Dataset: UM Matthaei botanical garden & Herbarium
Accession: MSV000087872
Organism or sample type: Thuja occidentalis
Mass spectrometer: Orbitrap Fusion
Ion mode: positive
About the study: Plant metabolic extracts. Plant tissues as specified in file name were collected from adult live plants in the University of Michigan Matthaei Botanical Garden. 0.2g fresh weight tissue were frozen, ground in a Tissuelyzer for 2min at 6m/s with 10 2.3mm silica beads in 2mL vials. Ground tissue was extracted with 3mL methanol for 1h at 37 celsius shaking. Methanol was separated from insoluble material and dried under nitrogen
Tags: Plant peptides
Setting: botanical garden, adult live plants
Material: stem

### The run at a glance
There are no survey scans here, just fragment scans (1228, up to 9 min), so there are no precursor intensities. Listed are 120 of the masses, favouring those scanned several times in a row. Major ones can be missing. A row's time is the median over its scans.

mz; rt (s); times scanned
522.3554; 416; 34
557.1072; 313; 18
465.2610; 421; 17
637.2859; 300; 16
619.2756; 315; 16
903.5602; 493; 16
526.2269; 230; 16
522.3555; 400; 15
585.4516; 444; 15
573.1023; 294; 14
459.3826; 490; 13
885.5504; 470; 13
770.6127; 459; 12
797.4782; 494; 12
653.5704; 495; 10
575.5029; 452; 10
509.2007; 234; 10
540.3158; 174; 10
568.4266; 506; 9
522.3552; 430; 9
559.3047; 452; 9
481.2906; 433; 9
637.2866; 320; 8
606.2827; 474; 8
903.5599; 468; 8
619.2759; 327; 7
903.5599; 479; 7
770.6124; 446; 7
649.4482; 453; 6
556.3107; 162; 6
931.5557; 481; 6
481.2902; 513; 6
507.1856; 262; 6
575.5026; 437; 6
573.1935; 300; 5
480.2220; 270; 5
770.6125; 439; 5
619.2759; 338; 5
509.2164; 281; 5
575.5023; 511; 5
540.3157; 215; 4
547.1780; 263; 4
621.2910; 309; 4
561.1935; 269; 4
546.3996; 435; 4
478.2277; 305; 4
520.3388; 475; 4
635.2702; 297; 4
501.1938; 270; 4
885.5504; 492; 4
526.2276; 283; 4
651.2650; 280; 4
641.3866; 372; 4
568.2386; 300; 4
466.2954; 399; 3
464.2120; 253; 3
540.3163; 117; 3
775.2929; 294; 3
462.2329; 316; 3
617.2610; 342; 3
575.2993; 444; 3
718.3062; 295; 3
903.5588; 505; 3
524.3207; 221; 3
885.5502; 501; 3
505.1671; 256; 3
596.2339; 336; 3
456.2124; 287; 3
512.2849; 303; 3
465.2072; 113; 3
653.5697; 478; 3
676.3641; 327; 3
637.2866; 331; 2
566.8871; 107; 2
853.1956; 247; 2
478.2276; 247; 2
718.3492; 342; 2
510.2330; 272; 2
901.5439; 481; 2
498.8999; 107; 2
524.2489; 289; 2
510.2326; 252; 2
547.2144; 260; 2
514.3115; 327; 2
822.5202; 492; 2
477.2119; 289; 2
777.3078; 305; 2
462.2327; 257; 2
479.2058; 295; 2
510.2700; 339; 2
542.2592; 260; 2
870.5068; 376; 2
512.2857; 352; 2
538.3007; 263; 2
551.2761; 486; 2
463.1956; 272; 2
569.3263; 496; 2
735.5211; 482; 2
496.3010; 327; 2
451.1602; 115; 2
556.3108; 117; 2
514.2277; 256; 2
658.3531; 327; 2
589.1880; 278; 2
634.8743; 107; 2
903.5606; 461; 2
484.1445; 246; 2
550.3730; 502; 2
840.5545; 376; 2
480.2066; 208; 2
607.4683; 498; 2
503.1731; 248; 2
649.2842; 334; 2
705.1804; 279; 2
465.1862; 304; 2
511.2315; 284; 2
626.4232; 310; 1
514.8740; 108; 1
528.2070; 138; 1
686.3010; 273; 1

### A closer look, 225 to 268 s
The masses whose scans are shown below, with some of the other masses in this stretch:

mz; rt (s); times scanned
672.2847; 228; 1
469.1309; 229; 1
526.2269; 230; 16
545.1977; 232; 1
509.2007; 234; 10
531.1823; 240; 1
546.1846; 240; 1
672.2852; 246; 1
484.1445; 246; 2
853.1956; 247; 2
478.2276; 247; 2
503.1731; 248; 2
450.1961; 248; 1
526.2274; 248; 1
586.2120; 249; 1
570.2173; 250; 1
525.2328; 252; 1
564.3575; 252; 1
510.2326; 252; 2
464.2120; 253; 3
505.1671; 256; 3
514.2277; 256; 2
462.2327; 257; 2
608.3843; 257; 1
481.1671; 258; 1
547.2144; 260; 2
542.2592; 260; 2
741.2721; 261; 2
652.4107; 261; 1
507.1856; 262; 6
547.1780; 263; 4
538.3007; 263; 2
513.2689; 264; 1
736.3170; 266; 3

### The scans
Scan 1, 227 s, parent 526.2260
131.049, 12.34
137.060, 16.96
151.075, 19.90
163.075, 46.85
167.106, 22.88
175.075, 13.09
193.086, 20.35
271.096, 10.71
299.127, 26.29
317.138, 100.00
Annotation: [M+NH4]+ of C25H32O11; a weak lead is 4,7'-Epoxy-3'-methoxy-4',5,9,9'-lignanetetrol 9'-glucoside, COc1cc(C2Oc3c(O)cc(CCCO)cc3C2COC2OC(CO)C(O)C(O)C2O)ccc1O or something close to it. Estimated probability 0.52. Class: 2-arylbenzofuran flavonoids.
Fragment ions: 131.049: C9H7O+; 137.060: C8H9O2+; 151.075: C9H11O2+; 163.075: C10H11O2+; 167.106: C10H15O2+; 175.075: C11H11O2+; 193.086: C11H13O3+; 271.096: C16H15O4+; 299.127: C18H19O4+; 317.138: C18H21O5+
Structure candidates for C25H32O11 [M+NH4]+, most likely first: 28% 4,7'-Epoxy-3'-methoxy-4',5,9,9'-lignanetetrol 9'-glucoside, COc1cc(C2Oc3c(O)cc(CCCO)cc3C2COC2OC(CO)C(O)C(O)C2O)ccc1O; 4% Massonianoside D, COc1cc(C2Oc3c(O)cc(CCCO)cc3C2CO)ccc1OC1OC(CO)C(O)C(O)C1O; 68% not listed

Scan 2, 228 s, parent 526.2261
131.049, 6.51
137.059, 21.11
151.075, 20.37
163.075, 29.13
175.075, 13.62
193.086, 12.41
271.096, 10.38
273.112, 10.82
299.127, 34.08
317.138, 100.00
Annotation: [M+NH4]+ of C25H32O11; a weak lead is 4,7'-Epoxy-3'-methoxy-4',5,9,9'-lignanetetrol 9'-glucoside, COc1cc(C2Oc3c(O)cc(CCCO)cc3C2COC2OC(CO)C(O)C(O)C2O)ccc1O or something close to it. Estimated probability 0.52. Class: 2-arylbenzofuran flavonoids.
Fragment ions: 131.049: C9H7O+; 137.059: C8H9O2+; 151.075: C9H11O2+; 163.075: C10H11O2+; 175.075: C11H11O2+; 193.086: C11H13O3+; 271.096: C16H15O4+; 273.112: C16H17O4+; 299.127: C18H19O4+; 317.138: C18H21O5+
Structure candidates for C25H32O11 [M+NH4]+, most likely first: 28% 4,7'-Epoxy-3'-methoxy-4',5,9,9'-lignanetetrol 9'-glucoside, COc1cc(C2Oc3c(O)cc(CCCO)cc3C2COC2OC(CO)C(O)C(O)C2O)ccc1O; 4% Massonianoside D, COc1cc(C2Oc3c(O)cc(CCCO)cc3C2CO)ccc1OC1OC(CO)C(O)C(O)C1O; 68% not listed

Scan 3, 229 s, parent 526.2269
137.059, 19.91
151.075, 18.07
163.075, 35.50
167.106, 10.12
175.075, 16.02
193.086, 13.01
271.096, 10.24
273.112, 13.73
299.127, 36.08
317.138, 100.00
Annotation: [M+NH4]+ of C25H32O11; a weak lead is 4,7'-Epoxy-3'-methoxy-4',5,9,9'-lignanetetrol 9'-glucoside, COc1cc(C2Oc3c(O)cc(CCCO)cc3C2COC2OC(CO)C(O)C(O)C2O)ccc1O or something close to it. Estimated probability 0.52. Class: 2-arylbenzofuran flavonoids.
Fragment ions: 137.059: C8H9O2+; 151.075: C9H11O2+; 163.075: C10H11O2+; 167.106: C10H15O2+; 175.075: C11H11O2+; 193.086: C11H13O3+; 271.096: C16H15O4+; 273.112: C16H17O4+; 299.127: C18H19O4+; 317.138: C18H21O5+
Structure candidates for C25H32O11 [M+NH4]+, most likely first: 28% 4,7'-Epoxy-3'-methoxy-4',5,9,9'-lignanetetrol 9'-glucoside, COc1cc(C2Oc3c(O)cc(CCCO)cc3C2COC2OC(CO)C(O)C(O)C2O)ccc1O; 4% Massonianoside D, COc1cc(C2Oc3c(O)cc(CCCO)cc3C2CO)ccc1OC1OC(CO)C(O)C(O)C1O; 68% not listed

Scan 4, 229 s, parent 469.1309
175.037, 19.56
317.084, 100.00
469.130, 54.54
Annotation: Tentative composition C19H26NaO12+. Estimated probability 0.87.
Fragment ions: 175.037: C8H8NaO3+; 317.084: C11H18NaO9+ loss of C8H8O3; 469.130: C19H26NaO12+ (precursor)
Structure candidates for C19H26O12 [M+Na]+, most likely first: 20% Gaultherin, COC(=O)c1ccccc1OC1OC(COC2OCC(O)C(O)C2O)C(O)C(O)C1O; 10% Bungeiside D, CC(=O)c1ccc(OC2OC(COC3OCC(O)C(O)C3O)C(O)C(O)C2O)cc1O; 70% not listed

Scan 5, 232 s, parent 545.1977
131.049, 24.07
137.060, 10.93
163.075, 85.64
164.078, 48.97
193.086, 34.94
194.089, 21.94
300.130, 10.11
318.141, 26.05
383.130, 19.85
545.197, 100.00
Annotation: Tentative formulas, best first: C23H33N2O13+, score 0.34. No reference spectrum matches.

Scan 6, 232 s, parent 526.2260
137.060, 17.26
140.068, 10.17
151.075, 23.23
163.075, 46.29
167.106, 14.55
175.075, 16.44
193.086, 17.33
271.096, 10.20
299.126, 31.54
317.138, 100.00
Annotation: [M+NH4]+ of C25H32O11; a weak lead is 4,7'-Epoxy-3'-methoxy-4',5,9,9'-lignanetetrol 9'-glucoside, COc1cc(C2Oc3c(O)cc(CCCO)cc3C2COC2OC(CO)C(O)C(O)C2O)ccc1O or something close to it. Estimated probability 0.52. Class: 2-arylbenzofuran flavonoids.
Fragment ions: 137.060: C8H9O2+; 151.075: C9H11O2+; 163.075: C10H11O2+; 167.106: C10H15O2+; 175.075: C11H11O2+; 193.086: C11H13O3+; 271.096: C16H15O4+; 317.138: C18H21O5+
Structure candidates for C25H32O11 [M+NH4]+, most likely first: 28% 4,7'-Epoxy-3'-methoxy-4',5,9,9'-lignanetetrol 9'-glucoside, COc1cc(C2Oc3c(O)cc(CCCO)cc3C2COC2OC(CO)C(O)C(O)C2O)ccc1O; 4% Massonianoside D, COc1cc(C2Oc3c(O)cc(CCCO)cc3C2CO)ccc1OC1OC(CO)C(O)C(O)C1O; 68% not listed

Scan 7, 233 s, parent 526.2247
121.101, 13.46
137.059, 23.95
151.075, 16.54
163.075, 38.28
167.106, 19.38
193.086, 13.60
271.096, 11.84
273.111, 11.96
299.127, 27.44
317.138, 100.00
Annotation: [M+NH4]+ of C25H32O11; a weak lead is 4,7'-Epoxy-3'-methoxy-4',5,9,9'-lignanetetrol 9'-glucoside, COc1cc(C2Oc3c(O)cc(CCCO)cc3C2COC2OC(CO)C(O)C(O)C2O)ccc1O or something close to it. Estimated probability 0.52. Class: 2-arylbenzofuran flavonoids.
Fragment ions: 121.101: C9H13+; 137.059: C8H9O2+; 151.075: C9H11O2+; 163.075: C10H11O2+; 167.106: C10H15O2+; 193.086: C11H13O3+; 271.096: C16H15O4+; 299.127: C18H19O4+; 317.138: C18H21O5+
Structure candidates for C25H32O11 [M+NH4]+, most likely first: 28% 4,7'-Epoxy-3'-methoxy-4',5,9,9'-lignanetetrol 9'-glucoside, COc1cc(C2Oc3c(O)cc(CCCO)cc3C2COC2OC(CO)C(O)C(O)C2O)ccc1O; 4% Massonianoside D, COc1cc(C2Oc3c(O)cc(CCCO)cc3C2CO)ccc1OC1OC(CO)C(O)C(O)C1O; 68% not listed

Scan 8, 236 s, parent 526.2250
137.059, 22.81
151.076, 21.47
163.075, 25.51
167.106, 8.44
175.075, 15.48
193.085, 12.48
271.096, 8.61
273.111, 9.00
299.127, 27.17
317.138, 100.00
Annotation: [M+NH4]+ of C25H32O11; a weak lead is 4,7'-Epoxy-3'-methoxy-4',5,9,9'-lignanetetrol 9'-glucoside, COc1cc(C2Oc3c(O)cc(CCCO)cc3C2COC2OC(CO)C(O)C(O)C2O)ccc1O or something close to it. Estimated probability 0.52. Class: 2-arylbenzofuran flavonoids.
Fragment ions: 137.059: C8H9O2+; 151.076: C9H11O2+; 163.075: C10H11O2+; 167.106: C10H15O2+; 175.075: C11H11O2+; 193.085: C11H13O3+; 271.096: C16H15O4+; 273.111: C16H17O4+; 299.127: C18H19O4+; 317.138: C18H21O5+
Structure candidates for C25H32O11 [M+NH4]+, most likely first: 28% 4,7'-Epoxy-3'-methoxy-4',5,9,9'-lignanetetrol 9'-glucoside, COc1cc(C2Oc3c(O)cc(CCCO)cc3C2COC2OC(CO)C(O)C(O)C2O)ccc1O; 4% Massonianoside D, COc1cc(C2Oc3c(O)cc(CCCO)cc3C2CO)ccc1OC1OC(CO)C(O)C(O)C1O; 68% not listed

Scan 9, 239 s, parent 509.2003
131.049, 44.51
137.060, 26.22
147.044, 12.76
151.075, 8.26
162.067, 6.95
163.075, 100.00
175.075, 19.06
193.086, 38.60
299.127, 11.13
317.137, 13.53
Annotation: Appears at about the same time as scan 1, and the two masses fit one molecule, C25H32O11, as [M+NH4]+ there and [M+H]+ here. The ion is then C25H33O11+.
Fragment ions: 131.049: C9H7O+; 137.060: C8H9O2+; 147.044: C9H7O2+; 151.075: C9H11O2+; 163.075: C10H11O2+; 175.075: C11H11O2+; 193.086: C11H13O3+; 299.127: C18H19O4+; 317.137: C18H21O5+ loss of C7H12O6

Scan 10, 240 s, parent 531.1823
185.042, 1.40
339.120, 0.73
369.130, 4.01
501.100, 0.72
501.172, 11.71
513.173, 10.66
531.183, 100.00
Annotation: [M+Na]+ of C25H32O11; a weak lead is Clemastanin A, COc1cc(C2Oc3c(OC4OC(CO)C(O)C(O)C4O)cc(CCCO)cc3C2CO)ccc1O or something close to it. Estimated probability 0.52.
Fragment ions: 185.042: C6H10NaO5+; 339.120: C18H20NaO5+ loss of C7H12O6; 369.130: C19H22NaO6+ loss of C6H10O5; 501.172: C24H30NaO10+ loss of CH2O; 513.173: C25H30NaO10+ loss of H2O; 531.183: C25H32NaO11+ (precursor)
Structure candidates for C25H32O11 [M+Na]+, most likely first: 7% Clemastanin A, COc1cc(C2Oc3c(OC4OC(CO)C(O)C(O)C4O)cc(CCCO)cc3C2CO)ccc1O; 5% Massonianoside D, COc1cc(C2Oc3c(O)cc(CCCO)cc3C2CO)ccc1OC1OC(CO)C(O)C(O)C1O; 88% not listed

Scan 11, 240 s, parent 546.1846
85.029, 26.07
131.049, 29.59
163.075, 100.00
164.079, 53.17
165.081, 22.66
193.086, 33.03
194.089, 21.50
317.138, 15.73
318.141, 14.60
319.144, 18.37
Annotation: Fragments with one fitting formula: 85.029 C4H5O2+. Tentative formulas, best first: C22H33N3O11P+, score 0.12. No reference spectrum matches.

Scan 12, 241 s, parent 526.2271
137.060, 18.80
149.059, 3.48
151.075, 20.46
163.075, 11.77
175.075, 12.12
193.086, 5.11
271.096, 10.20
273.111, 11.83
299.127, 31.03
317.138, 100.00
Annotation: [M+NH4]+ of C25H32O11; a weak lead is 4,7'-Epoxy-3'-methoxy-4',5,9,9'-lignanetetrol 9'-glucoside, COc1cc(C2Oc3c(O)cc(CCCO)cc3C2COC2OC(CO)C(O)C(O)C2O)ccc1O or something close to it. Estimated probability 0.52. Class: 2-arylbenzofuran flavonoids.
Fragment ions: 137.060: C8H9O2+; 151.075: C9H11O2+; 163.075: C10H11O2+; 175.075: C11H11O2+; 193.086: C11H13O3+; 271.096: C16H15O4+; 273.111: C16H17O4+; 299.127: C18H19O4+; 317.138: C18H21O5+
Structure candidates for C25H32O11 [M+NH4]+, most likely first: 28% 4,7'-Epoxy-3'-methoxy-4',5,9,9'-lignanetetrol 9'-glucoside, COc1cc(C2Oc3c(O)cc(CCCO)cc3C2COC2OC(CO)C(O)C(O)C2O)ccc1O; 4% Massonianoside D, COc1cc(C2Oc3c(O)cc(CCCO)cc3C2CO)ccc1OC1OC(CO)C(O)C(O)C1O; 68% not listed

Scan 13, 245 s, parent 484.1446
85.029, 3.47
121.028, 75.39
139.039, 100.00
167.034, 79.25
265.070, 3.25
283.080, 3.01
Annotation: Likely formula C21H22O12 ([M+NH4]+, ion C21H26NO12+). Estimated probability 0.99.
Fragment ions: 121.028: C7H5O2+; 139.039: C7H7O3+; 167.034: C8H7O4+

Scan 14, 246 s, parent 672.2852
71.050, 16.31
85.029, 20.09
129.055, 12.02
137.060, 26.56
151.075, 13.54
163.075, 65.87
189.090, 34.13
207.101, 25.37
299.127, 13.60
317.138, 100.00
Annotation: Likely formula C31H42O15 ([M+NH4]+, ion C31H46NO15+). Estimated probability 0.94. Class: 2-arylbenzofuran flavonoids.
Fragment ions: 71.050: C4H7O+; 85.029: C4H5O2+; 129.055: C6H9O3+; 137.060: C8H9O2+; 151.075: C9H11O2+; 163.075: C10H11O2+; 189.090: C12H13O2+; 207.101: C12H15O3+; 299.127: C18H19O4+; 317.138: C18H21O5+

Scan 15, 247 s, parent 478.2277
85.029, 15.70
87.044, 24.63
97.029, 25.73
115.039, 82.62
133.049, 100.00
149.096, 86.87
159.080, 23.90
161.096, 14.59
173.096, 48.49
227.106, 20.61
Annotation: [M+NH4]+ of C21H32O11; a weak lead is CC(CCc1ccc(O)cc1)OC1OC(COC2OCC(O)(CO)C2O)C(O)C(O)C1O or something close to it. Estimated probability 0.53.
Fragment ions: 85.029: C4H5O2+; 87.044: C4H7O2+; 97.029: C5H5O2+; 115.039: C5H7O3+; 133.049: C5H9O4+; 149.096: C10H13O+; 159.080: C11H11O+; 161.096: C11H13O+; 173.096: C12H13O+; 227.106: C15H15O2+

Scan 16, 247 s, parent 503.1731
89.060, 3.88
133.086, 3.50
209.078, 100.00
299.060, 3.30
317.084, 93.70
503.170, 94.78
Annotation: Tentative formulas, best first: C20H32NaO13+, score 0.79. The first would be C20H32O13 as [M+Na]+. If C20H32NaO13+: assigned product ions: 317.084 C11H18NaO9+, 209.078 C9H14NaO4+. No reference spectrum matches.

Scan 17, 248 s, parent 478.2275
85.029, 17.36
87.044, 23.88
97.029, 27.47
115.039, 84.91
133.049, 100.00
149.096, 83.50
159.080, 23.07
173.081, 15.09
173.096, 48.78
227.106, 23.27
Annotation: [M+NH4]+ of C21H32O11; a weak lead is CC(CCc1ccc(O)cc1)OC1OC(COC2OCC(O)(CO)C2O)C(O)C(O)C1O or something close to it. Estimated probability 0.53.
Fragment ions: 85.029: C4H5O2+; 87.044: C4H7O2+; 97.029: C5H5O2+; 115.039: C5H7O3+; 133.049: C5H9O4+; 149.096: C10H13O+; 159.080: C11H11O+; 173.081: C8H13O4+; 173.096: C12H13O+; 227.106: C15H15O2+

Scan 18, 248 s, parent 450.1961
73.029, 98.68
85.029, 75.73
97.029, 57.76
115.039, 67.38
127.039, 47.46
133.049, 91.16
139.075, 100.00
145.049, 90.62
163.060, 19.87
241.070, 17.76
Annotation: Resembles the [M+NH4]+ spectrum of Gaultherin (COC(=O)c1ccccc1OC1OC(COC2OCC(O)C(O)C2O)C(O)C(O)C1O, m/z 464.1763); the precursor differs by +H2 -O. (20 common, 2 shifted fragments) So [M+NH4]+ of C19H28O11. Suggests a carbonyl reduced to CH2. The link is tentative.
Fragment ions: 73.029: C3H5O2+; 85.029: C4H5O2+; 97.029: C5H5O2+; 115.039: C5H7O3+; 127.039: C6H7O3+; 133.049: C5H9O4+; 139.075: C8H11O2+; 145.049: C6H9O4+; 163.060: C6H11O5+; 241.070: C11H13O6+

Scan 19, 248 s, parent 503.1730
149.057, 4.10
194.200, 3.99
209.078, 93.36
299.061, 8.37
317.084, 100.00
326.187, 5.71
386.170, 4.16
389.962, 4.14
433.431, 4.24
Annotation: The ion is C20H32NaO13+. Estimated probability 0.92.
Fragment ions: 149.057: C7H10NaO2+; 209.078: C9H14NaO4+; 299.061: C9H15O11+; 317.084: C11H18NaO9+ loss of C9H14O4

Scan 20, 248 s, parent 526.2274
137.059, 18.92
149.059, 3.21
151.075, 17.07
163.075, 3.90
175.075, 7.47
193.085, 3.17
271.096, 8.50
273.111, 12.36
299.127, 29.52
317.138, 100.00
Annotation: [M+NH4]+ of C25H32O11; a weak lead is 4,7'-Epoxy-3'-methoxy-4',5,9,9'-lignanetetrol 9'-glucoside, COc1cc(C2Oc3c(O)cc(CCCO)cc3C2COC2OC(CO)C(O)C(O)C2O)ccc1O or something close to it. Estimated probability 0.52. Class: 2-arylbenzofuran flavonoids.
Fragment ions: 137.059: C8H9O2+; 151.075: C9H11O2+; 175.075: C11H11O2+; 271.096: C16H15O4+; 273.111: C16H17O4+; 299.127: C18H19O4+; 317.138: C18H21O5+
Structure candidates for C25H32O11 [M+NH4]+, most likely first: 28% 4,7'-Epoxy-3'-methoxy-4',5,9,9'-lignanetetrol 9'-glucoside, COc1cc(C2Oc3c(O)cc(CCCO)cc3C2COC2OC(CO)C(O)C(O)C2O)ccc1O; 4% Massonianoside D, COc1cc(C2Oc3c(O)cc(CCCO)cc3C2CO)ccc1OC1OC(CO)C(O)C(O)C1O; 68% not listed

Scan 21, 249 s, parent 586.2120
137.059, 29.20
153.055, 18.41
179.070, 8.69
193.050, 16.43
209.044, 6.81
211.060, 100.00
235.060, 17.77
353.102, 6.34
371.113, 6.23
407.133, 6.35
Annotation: Tentative composition C26H36NO14+. Estimated probability 0.79.
Fragment ions: 137.059: C8H9O2+; 153.055: C8H9O3+; 179.070: C10H11O3+; 193.050: C10H9O4+; 209.044: C10H9O5+; 211.060: C10H11O5+; 235.060: C12H11O5+; 407.133: C20H23O9+ loss of C6H13NO5

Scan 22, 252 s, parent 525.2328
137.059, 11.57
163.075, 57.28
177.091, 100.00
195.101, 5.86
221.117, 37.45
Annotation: The ion is C26H37O11+. Estimated probability 1.00.
Fragment ions: 137.059: C8H9O2+; 163.075: C10H11O2+; 177.091: C11H13O2+; 195.101: C11H15O3+; 221.117: C13H17O3+

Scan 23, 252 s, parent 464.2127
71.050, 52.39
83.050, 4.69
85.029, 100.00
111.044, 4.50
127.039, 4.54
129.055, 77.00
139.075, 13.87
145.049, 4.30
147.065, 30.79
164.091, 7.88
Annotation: Likely formula C20H30O11 ([M+NH4]+, ion C20H34NO11+). Estimated probability 0.98. Class: Organooxygen compounds.
Fragment ions: 71.050: C4H7O+; 83.050: C5H7O+; 85.029: C4H5O2+; 111.044: C6H7O2+; 127.039: C6H7O3+; 129.055: C6H9O3+; 139.075: C8H11O2+; 145.049: C6H9O4+; 147.065: C6H11O4+; 164.091: C6H14NO4+
Structure candidates for C20H30O11 [M+NH4]+, most likely first: 8% crosatoside B, CC1OC(OC2C(OCCc3ccc(O)cc3)OC(CO)C(O)C2O)C(O)C(O)C1O; 7% CC1OC(OCC2OC(Oc3ccc(CCO)cc3)C(O)C(O)C2O)C(O)C(O)C1O; 5% CC1OC(OCC2OC(OCCc3ccc(O)cc3)C(O)C(O)C2O)C(O)C(O)C1O; 80% not listed

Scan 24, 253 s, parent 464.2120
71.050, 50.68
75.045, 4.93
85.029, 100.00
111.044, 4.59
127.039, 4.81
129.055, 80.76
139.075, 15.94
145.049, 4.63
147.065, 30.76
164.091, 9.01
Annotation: Likely formula C20H30O11 ([M+NH4]+, ion C20H34NO11+). Estimated probability 0.99. Class: Organooxygen compounds.
Fragment ions: 71.050: C4H7O+; 75.045: C3H7O2+; 85.029: C4H5O2+; 111.044: C6H7O2+; 127.039: C6H7O3+; 129.055: C6H9O3+; 139.075: C8H11O2+; 145.049: C6H9O4+; 147.065: C6H11O4+; 164.091: C6H14NO4+
Structure candidates for C20H30O11 [M+NH4]+, most likely first: 8% crosatoside B, CC1OC(OC2C(OCCc3ccc(O)cc3)OC(CO)C(O)C2O)C(O)C(O)C1O; 7% CC1OC(OCC2OC(Oc3ccc(CCO)cc3)C(O)C(O)C2O)C(O)C(O)C1O; 5% CC1OC(OCC2OC(OCCc3ccc(O)cc3)C(O)C(O)C2O)C(O)C(O)C1O; 80% not listed

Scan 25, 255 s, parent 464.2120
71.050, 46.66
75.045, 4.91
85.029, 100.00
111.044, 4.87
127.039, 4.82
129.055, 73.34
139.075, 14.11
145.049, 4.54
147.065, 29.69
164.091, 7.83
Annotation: Likely formula C20H30O11 ([M+NH4]+, ion C20H34NO11+). Estimated probability 0.99. Class: Organooxygen compounds.
Fragment ions: 71.050: C4H7O+; 75.045: C3H7O2+; 85.029: C4H5O2+; 111.044: C6H7O2+; 127.039: C6H7O3+; 129.055: C6H9O3+; 139.075: C8H11O2+; 145.049: C6H9O4+; 147.065: C6H11O4+; 164.091: C6H14NO4+
Structure candidates for C20H30O11 [M+NH4]+, most likely first: 8% crosatoside B, CC1OC(OC2C(OCCc3ccc(O)cc3)OC(CO)C(O)C2O)C(O)C(O)C1O; 7% CC1OC(OCC2OC(Oc3ccc(CCO)cc3)C(O)C(O)C2O)C(O)C(O)C1O; 5% CC1OC(OCC2OC(OCCc3ccc(O)cc3)C(O)C(O)C2O)C(O)C(O)C1O; 80% not listed

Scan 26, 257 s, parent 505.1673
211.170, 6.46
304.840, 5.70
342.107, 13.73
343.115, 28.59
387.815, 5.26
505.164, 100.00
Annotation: Mass differences fit C6H10O5 to 343.115. Tentative formulas, best first: C23H30NaO11+, score 0.19. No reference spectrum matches.

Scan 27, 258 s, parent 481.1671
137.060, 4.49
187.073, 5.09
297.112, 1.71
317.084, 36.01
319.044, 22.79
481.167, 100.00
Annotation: Tentative composition C21H30NaO11+. Another ion of the same compound would help confirm this. Estimated probability 0.57.
Fragment ions: 137.060: C8H9O2+; 187.073: C10H12NaO2+; 297.112: C18H17O4+; 317.084: C11H18NaO9+ loss of C10H12O2; 481.167: C21H30NaO11+ (precursor)

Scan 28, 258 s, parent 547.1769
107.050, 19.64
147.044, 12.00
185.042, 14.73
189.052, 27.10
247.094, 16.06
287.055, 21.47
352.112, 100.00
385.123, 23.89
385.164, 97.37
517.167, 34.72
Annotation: Tentative composition C25H32NaO12+. This scan alone may not settle the call. Estimated probability 0.82.
Fragment ions: 107.050: C7H7O+; 147.044: C9H7O2+; 185.042: C6H10NaO5+; 189.052: C9H10NaO3+; 247.094: C12H16NaO4+; 287.055: C15H11O6+; 352.112: C15H21NaO8+•; 517.167: C24H30NaO11+ loss of CH2O

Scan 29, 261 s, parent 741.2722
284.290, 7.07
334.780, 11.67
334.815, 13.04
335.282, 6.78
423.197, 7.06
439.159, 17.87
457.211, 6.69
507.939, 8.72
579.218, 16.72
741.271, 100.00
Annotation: Tentative composition C36H46NaO15+. Another ion of the same compound would help confirm this.

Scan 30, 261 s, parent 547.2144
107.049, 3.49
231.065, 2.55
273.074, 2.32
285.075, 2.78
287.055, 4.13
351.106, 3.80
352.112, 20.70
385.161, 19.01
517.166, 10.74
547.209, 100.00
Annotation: Mass differences fit C6H10O5 to 385.161. Fragments with one fitting formula: 107.049 C7H7O+. No formula scored well. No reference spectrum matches.

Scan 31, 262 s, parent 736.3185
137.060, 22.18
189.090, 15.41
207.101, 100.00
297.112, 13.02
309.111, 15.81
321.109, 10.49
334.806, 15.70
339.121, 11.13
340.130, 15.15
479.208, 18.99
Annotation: Tentative composition C36H50NO15+. Estimated probability 0.59.
Fragment ions: 137.060: C8H9O2+; 189.090: C12H13O2+; 207.101: C12H15O3+; 297.112: C18H17O4+; 309.111: C19H17O4+; 339.121: C20H19O5+; 340.130: C20H20O5+•; 479.208: C28H31O7+

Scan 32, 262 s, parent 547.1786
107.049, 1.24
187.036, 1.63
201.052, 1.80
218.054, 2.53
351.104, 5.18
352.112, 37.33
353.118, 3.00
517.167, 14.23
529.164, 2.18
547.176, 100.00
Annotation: Mass differences fit CH2O to 517.167. Tentative formulas, best first: C22H31N2O14+, score 0.15. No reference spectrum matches.

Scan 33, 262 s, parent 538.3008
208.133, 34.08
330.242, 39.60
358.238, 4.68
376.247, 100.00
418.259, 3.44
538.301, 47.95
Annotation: Tentative composition C28H44NO9+. Estimated probability 0.71.
Fragment ions: 208.133: C12H18NO2+; 330.242: C21H32NO2+; 358.238: C22H32NO3+ loss of C6H12O6; 376.247: C22H34NO4+ loss of C6H10O5; 538.301: C28H44NO9+ (precursor)

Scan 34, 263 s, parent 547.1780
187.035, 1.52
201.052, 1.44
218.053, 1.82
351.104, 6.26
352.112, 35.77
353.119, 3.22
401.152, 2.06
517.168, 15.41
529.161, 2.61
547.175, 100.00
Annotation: Mass differences fit CH2O to 517.168. Tentative formulas, best first: C22H31N2O14+, score 0.24. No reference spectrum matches.

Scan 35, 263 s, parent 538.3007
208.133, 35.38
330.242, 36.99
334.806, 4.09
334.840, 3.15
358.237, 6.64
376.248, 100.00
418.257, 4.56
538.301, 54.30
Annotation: Tentative composition C28H44NO9+. Estimated probability 0.71.
Fragment ions: 208.133: C12H18NO2+; 330.242: C21H32NO2+; 358.237: C22H32NO3+ loss of C6H12O6; 376.248: C22H34NO4+ loss of C6H10O5; 538.301: C28H44NO9+ (precursor)

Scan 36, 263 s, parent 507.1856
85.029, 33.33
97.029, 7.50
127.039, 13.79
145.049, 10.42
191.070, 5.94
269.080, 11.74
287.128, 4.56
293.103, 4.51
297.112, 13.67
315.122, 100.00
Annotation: The ion is C25H31O11+. Estimated probability 1.00. Class: 2-arylbenzofuran flavonoids.
Fragment ions: 85.029: C4H5O2+; 97.029: C5H5O2+; 127.039: C6H7O3+; 145.049: C6H9O4+; 191.070: C11H11O3+; 269.080: C16H13O4+; 287.128: C17H19O4+; 293.103: C15H17O6+; 297.112: C18H17O4+; 315.122: C18H19O5+ loss of C7H12O6

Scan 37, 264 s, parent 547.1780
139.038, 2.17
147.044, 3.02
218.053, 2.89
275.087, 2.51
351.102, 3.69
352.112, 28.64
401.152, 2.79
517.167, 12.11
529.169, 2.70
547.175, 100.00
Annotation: Mass differences fit CH2O to 517.167. Tentative formulas, best first: C22H31N2O14+, score 0.43. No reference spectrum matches.

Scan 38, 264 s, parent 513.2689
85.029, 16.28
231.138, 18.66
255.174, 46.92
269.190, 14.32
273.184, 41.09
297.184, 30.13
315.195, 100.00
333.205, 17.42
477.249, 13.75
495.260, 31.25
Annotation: Tentative composition C26H41O10+. Estimated probability 0.76.
Fragment ions: 85.029: C4H5O2+; 231.138: C15H19O2+; 255.174: C18H23O+; 269.190: C19H25O+; 273.184: C18H25O2+; 315.195: C20H27O3+ loss of C6H14O7; 333.205: C20H29O4+ loss of C6H12O6; 477.249: C26H37O8+ loss of 2 H2O; 495.260: C26H39O9+ loss of H2O

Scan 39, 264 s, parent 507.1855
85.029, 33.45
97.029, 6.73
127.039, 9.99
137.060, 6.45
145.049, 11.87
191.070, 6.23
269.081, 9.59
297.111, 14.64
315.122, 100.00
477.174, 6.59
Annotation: The ion is C25H31O11+. Estimated probability 1.00. Class: 2-arylbenzofuran flavonoids.
Fragment ions: 85.029: C4H5O2+; 97.029: C5H5O2+; 127.039: C6H7O3+; 137.060: C8H9O2+; 145.049: C6H9O4+; 191.070: C11H11O3+; 269.081: C16H13O4+; 297.111: C18H17O4+; 315.122: C18H19O5+ loss of C7H12O6; 477.174: C24H29O10+ loss of CH2O

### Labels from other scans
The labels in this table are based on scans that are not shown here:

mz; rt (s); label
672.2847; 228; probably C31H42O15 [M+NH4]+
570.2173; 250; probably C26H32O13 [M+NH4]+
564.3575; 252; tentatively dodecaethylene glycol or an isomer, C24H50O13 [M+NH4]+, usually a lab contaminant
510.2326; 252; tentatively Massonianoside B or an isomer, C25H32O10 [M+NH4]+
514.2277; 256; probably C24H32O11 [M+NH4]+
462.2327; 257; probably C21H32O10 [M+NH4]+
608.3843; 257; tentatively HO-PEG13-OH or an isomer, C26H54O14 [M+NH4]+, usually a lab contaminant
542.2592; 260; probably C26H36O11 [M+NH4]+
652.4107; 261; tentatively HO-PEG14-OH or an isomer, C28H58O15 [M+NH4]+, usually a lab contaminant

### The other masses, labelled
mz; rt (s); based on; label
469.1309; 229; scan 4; tentatively C19H26NaO12+
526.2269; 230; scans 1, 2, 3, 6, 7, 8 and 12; tentatively 4,7'-Epoxy-3'-methoxy-4',5,9,9'-lignanetetrol 9'-glucoside or an isomer, C25H32O11 [M+NH4]+
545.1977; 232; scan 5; unknown
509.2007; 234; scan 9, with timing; probably [M+H]+ of the molecule that gives 526.2269 (C25H32O11)
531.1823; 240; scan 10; tentatively Clemastanin A or an isomer, C25H32O11 [M+Na]+
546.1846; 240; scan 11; unknown
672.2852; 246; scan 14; probably C31H42O15 [M+NH4]+
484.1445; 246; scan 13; probably C21H22O12 [M+NH4]+
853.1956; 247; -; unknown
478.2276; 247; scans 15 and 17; tentatively CC(CCc1ccc(O)cc1)OC1OC(COC2OCC(O)(CO)C2O)C(O)C(O)C1O or an isomer, C21H32O11 [M+NH4]+
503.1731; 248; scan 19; C20H32NaO13+
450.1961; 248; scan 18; probably C19H28O11 [M+NH4]+
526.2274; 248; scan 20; tentatively 4,7'-Epoxy-3'-methoxy-4',5,9,9'-lignanetetrol 9'-glucoside or an isomer, C25H32O11 [M+NH4]+
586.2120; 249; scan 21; tentatively C26H36NO14+
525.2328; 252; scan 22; C26H37O11+
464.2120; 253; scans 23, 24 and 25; probably C20H30O11 [M+NH4]+
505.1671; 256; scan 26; unknown
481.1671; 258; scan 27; tentatively C21H30NaO11+
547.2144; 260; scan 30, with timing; probably [M+Na]+ of the molecule that gives 542.2592 (C26H36O11)
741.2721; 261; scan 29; tentatively C36H46NaO15+
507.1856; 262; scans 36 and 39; C25H31O11+
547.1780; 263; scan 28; tentatively C25H32NaO12+
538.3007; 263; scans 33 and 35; tentatively C28H44NO9+
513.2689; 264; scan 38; tentatively C26H41O10+
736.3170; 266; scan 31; tentatively C36H50NO15+

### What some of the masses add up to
- At 230 s, 2 masses probably come from one molecule, tentatively 4,7'-Epoxy-3'-methoxy-4',5,9,9'-lignanetetrol 9'-glucoside or an isomer (C25H32O11): 526.2269 [M+NH4]+ and 509.2007 [M+H]+.
- At 260 s, 2 masses probably come from one molecule, C26H36O11: 542.2592 [M+NH4]+ and 547.2144 [M+Na]+.